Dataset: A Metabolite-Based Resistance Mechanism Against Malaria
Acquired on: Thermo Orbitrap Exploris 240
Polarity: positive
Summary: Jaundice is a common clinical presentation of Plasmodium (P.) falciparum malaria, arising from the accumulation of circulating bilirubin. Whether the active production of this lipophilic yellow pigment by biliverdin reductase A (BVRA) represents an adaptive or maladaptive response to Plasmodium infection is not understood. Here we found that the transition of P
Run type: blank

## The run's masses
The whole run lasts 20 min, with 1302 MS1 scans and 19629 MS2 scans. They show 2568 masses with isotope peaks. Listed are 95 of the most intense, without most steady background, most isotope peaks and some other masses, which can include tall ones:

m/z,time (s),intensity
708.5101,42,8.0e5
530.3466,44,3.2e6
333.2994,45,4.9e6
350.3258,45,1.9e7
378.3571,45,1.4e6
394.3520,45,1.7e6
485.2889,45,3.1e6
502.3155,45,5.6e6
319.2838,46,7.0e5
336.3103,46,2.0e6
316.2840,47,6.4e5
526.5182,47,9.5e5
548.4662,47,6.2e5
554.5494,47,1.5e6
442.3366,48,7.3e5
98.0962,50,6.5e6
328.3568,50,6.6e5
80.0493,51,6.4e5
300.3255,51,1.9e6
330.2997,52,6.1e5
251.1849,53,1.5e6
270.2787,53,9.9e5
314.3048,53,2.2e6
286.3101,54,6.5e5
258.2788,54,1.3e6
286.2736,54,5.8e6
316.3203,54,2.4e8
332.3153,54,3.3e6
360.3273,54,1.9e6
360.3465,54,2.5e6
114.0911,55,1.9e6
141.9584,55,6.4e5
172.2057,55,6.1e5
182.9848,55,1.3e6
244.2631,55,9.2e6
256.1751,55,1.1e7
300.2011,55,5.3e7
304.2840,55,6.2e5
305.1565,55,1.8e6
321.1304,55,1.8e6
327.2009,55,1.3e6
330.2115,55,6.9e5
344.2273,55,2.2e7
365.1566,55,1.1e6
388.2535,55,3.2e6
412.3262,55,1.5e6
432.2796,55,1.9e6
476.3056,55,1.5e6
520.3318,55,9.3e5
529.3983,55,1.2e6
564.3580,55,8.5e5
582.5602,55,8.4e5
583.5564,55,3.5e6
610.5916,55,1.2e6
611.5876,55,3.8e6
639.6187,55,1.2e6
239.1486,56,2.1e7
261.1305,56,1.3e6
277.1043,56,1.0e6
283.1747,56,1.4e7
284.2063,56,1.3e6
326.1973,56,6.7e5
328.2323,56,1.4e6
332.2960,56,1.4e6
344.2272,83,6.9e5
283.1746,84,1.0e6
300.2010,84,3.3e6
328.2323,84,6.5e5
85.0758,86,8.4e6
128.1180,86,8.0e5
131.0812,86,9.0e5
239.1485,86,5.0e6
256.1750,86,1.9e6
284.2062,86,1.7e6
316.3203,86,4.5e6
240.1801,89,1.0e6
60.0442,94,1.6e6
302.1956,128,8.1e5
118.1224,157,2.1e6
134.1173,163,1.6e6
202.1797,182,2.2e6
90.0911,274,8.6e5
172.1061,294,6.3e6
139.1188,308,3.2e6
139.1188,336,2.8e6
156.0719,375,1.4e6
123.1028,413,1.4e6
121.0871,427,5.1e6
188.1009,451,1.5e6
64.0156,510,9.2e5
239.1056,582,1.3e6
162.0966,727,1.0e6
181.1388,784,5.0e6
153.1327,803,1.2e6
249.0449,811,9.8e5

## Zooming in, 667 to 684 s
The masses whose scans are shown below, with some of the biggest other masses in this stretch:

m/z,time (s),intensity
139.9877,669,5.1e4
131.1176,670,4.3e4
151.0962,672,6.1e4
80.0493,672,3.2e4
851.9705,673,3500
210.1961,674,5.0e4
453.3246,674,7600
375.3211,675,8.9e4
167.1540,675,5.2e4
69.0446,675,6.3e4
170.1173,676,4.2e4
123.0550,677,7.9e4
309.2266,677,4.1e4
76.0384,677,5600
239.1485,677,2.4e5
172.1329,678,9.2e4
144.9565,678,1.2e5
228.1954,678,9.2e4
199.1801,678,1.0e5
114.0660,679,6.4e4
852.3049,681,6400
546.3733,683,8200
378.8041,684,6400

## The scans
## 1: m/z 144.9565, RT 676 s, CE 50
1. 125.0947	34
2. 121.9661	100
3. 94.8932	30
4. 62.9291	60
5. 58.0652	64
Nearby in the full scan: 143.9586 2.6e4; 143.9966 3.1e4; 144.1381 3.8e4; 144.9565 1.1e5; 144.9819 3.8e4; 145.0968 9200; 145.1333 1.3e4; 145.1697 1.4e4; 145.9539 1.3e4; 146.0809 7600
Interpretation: Likely inorganic or metal-containing ion.

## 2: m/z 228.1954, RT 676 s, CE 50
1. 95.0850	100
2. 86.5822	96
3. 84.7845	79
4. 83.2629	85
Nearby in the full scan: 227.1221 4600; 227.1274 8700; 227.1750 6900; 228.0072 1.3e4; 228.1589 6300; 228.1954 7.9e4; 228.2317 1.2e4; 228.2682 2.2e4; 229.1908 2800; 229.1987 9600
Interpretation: The ion is C13H26NO2+. A better scan would help confirm this. Some main peaks are unassigned, so the spectrum may be mixed.

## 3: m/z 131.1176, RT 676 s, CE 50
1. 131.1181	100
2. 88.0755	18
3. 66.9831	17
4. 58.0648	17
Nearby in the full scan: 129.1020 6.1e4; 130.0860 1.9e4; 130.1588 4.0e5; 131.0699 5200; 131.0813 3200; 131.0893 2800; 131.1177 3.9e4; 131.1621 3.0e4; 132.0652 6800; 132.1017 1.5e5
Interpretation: Likely formula C6H14N2O ([M+H]+, ion C6H15N2O+). The spectrum may be mixed.
Assigned peaks: 58.0648 = C3H8N+; 88.0755 = C4H10NO+; 131.1181 = C6H15N2O+ (precursor)

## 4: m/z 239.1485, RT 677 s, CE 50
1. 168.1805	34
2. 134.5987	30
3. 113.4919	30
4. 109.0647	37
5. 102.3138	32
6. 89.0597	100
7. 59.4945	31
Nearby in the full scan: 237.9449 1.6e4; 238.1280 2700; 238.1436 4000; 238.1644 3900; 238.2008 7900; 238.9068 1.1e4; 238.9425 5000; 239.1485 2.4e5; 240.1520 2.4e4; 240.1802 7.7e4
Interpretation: The ion is C10H23O6+. Some main peaks are unassigned, so the spectrum may be mixed.

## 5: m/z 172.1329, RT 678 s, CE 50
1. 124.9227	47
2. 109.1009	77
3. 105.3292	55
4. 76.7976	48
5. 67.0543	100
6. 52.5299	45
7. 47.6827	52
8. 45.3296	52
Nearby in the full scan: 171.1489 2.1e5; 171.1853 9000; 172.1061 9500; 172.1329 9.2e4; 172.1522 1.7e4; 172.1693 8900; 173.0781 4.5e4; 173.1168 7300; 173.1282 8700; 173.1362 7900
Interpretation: The ion is C9H18NO2+. Some main peaks are unassigned, so the spectrum may be mixed.

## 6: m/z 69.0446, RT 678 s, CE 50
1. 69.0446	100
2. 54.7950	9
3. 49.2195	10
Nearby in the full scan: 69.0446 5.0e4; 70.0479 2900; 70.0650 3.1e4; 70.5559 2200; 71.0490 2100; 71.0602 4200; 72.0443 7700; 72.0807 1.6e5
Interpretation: The ion is C3H5N2+. Possibly formed in the source.

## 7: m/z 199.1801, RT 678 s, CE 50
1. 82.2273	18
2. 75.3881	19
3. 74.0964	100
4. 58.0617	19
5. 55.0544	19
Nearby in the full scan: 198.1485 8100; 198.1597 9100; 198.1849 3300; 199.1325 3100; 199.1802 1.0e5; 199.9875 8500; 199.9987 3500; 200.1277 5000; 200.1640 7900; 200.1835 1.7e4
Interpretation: The ion is C11H23N2O+.
Assigned peaks: 55.0544 = C4H7+; 74.0964 = C4H12N+

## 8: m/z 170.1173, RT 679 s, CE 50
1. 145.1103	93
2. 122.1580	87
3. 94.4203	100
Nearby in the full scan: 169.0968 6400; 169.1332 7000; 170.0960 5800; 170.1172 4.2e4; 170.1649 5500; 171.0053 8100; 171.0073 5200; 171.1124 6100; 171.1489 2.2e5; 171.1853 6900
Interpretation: The ion is C9H16NO2+. A better scan would help confirm this. Some main peaks are unassigned, so the spectrum may be mixed.

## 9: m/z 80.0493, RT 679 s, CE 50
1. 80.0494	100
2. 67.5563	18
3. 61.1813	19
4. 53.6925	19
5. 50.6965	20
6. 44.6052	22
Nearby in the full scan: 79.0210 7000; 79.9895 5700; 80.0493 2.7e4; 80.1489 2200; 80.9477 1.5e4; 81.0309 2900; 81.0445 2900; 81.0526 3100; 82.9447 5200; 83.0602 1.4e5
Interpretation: The ion is C5H6N+. Possibly formed in the source.

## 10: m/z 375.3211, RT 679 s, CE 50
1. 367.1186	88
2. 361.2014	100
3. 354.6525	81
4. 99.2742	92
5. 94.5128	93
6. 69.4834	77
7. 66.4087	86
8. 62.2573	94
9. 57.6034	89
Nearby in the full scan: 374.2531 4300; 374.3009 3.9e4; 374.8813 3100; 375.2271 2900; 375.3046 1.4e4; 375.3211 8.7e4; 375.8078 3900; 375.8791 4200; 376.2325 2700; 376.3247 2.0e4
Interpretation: The ion is C20H43N2O4+. A better scan would help confirm this. Some main peaks are unassigned, so the spectrum may be mixed.

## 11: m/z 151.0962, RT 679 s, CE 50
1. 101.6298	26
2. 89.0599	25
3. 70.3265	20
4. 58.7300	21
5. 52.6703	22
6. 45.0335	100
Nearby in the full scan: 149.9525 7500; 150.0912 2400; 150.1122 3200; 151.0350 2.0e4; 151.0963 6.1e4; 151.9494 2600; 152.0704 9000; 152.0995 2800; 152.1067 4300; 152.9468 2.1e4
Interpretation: Tentatively Triethylene glycol, OCCOCCOCCO or a related isomer (C6H14O4, [M+H]+). Likely class: Organooxygen compounds.
Assigned peaks: 45.0335 = C2H5O+; 89.0599 = C4H9O2+
Chance of each structure for C6H14O4 [M+H]+: Triethylene glycol, OCCOCCOCCO: 45%; not listed: 55%

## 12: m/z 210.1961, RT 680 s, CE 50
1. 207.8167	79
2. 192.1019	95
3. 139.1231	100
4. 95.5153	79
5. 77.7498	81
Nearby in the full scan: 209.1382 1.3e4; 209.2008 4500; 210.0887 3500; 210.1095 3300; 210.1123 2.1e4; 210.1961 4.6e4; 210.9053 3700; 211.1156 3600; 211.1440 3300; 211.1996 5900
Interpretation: Ion formula probably C12H24N3+. A better scan would help confirm this. Some main peaks are unassigned, so the spectrum may be mixed.

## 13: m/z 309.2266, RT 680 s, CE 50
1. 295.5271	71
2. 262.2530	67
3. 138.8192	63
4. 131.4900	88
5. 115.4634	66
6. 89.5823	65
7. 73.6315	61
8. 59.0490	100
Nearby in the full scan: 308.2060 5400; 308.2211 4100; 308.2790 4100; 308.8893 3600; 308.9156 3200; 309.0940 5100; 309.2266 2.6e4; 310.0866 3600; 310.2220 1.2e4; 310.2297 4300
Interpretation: Ion formula probably C15H33O6+. Some main peaks are unassigned, so the spectrum may be mixed.

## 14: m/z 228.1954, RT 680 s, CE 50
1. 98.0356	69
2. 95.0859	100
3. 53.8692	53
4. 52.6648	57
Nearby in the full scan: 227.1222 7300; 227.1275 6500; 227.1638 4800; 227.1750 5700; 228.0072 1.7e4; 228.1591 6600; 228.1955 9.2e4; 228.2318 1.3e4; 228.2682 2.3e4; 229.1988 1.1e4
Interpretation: The ion is C13H26NO2+. A better scan would help confirm this.
Assigned peaks: 95.0859 = C7H11+

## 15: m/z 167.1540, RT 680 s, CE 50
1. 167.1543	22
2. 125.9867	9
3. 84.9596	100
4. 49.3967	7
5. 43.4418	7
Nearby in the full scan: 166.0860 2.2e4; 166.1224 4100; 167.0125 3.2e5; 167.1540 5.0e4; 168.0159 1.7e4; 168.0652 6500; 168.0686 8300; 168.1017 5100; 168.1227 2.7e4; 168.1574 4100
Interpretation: Likely inorganic or metal-containing ion. A better scan would help confirm this. The spectrum may be mixed.

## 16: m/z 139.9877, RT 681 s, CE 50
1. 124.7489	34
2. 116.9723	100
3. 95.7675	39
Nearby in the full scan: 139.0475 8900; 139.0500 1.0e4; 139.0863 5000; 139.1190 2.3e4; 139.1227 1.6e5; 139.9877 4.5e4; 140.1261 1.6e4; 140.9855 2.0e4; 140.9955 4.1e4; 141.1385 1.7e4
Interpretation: Likely inorganic or metal-containing ion. A better scan would help confirm this.

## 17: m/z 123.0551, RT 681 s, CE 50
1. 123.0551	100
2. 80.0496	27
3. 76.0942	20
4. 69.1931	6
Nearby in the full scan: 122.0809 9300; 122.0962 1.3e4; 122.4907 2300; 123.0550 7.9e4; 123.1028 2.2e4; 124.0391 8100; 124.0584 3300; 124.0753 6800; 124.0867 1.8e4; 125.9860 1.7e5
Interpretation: Likely formula C6H6N2O ([M+H]+, ion C6H7N2O+). A better scan would help confirm this.
Assigned peaks: 80.0496 = C5H6N+; 123.0551 = C6H7N2O+ (precursor)
Chance of each structure for C6H6N2O [M+H]+: Nicotinamide, NC(=O)c1cccnc1: 39%; Isonicotinamide, NC(=O)c1ccncc1: 8%; 4H-pyrrolo[1,2-e][1,2,5]oxadiazine, C1=NOc2cccn2C1: 5%; not listed: 48%

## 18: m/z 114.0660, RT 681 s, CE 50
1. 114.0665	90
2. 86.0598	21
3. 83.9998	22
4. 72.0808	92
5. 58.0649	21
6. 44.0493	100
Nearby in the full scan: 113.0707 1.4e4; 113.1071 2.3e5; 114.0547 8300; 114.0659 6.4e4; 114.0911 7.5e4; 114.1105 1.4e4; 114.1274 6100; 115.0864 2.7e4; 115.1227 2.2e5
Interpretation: Unassigned. The spectrum may be mixed.

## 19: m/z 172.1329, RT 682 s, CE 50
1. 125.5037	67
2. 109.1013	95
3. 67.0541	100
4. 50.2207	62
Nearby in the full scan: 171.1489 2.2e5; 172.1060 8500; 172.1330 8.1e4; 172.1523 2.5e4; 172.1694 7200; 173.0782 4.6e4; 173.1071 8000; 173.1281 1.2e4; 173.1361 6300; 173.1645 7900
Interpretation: The ion is C9H18NO2+.
Assigned peaks: 67.0541 = C5H7+; 109.1013 = C8H13+

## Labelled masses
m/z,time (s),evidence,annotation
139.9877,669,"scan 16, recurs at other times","probably an inorganic or metal-containing ion (perhaps background, or a peak's tail)"
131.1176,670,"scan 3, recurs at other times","probably C6H14N2O [M+H]+ (the spectrum may be mixed) (perhaps background, or a peak's tail)"
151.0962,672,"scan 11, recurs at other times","tentatively Triethylene glycol or an isomer, C6H14O4 [M+H]+, usually a lab contaminant (perhaps background, or a peak's tail)"
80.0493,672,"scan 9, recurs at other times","probably C5H6N+ (perhaps background, or a peak's tail)"
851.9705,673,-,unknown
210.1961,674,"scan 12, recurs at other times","tentatively C12H24N3+ (the spectrum may be mixed) (perhaps background, or a peak's tail)"
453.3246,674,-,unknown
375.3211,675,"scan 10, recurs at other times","probably C20H43N2O4+ (the spectrum may be mixed) (perhaps background, or a peak's tail)"
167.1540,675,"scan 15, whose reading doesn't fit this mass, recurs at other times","unknown (perhaps background, or a peak's tail)"
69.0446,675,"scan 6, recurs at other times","probably C3H5N2+ (perhaps background, or a peak's tail)"
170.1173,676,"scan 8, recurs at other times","probably C9H16NO2+ (the spectrum may be mixed) (perhaps background, or a peak's tail)"
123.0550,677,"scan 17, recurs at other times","probably C6H6N2O [M+H]+ (perhaps background, or a peak's tail)"
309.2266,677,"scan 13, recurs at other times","tentatively C15H33O6+ (the spectrum may be mixed) (perhaps background, or a peak's tail)"
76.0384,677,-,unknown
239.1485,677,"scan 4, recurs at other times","probably C10H23O6+ (the spectrum may be mixed) (perhaps background, or a peak's tail)"
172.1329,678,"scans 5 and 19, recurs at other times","probably C9H18NO2+ (the spectrum may be mixed) (perhaps background, or a peak's tail)"
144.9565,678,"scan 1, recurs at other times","probably an inorganic or metal-containing ion (perhaps background, or a peak's tail)"
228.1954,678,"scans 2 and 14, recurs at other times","probably C13H26NO2+ (the spectrum may be mixed) (perhaps background, or a peak's tail)"
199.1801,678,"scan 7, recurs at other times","C11H23N2O+ (perhaps background, or a peak's tail)"
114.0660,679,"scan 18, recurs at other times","unknown (perhaps background, or a peak's tail)"
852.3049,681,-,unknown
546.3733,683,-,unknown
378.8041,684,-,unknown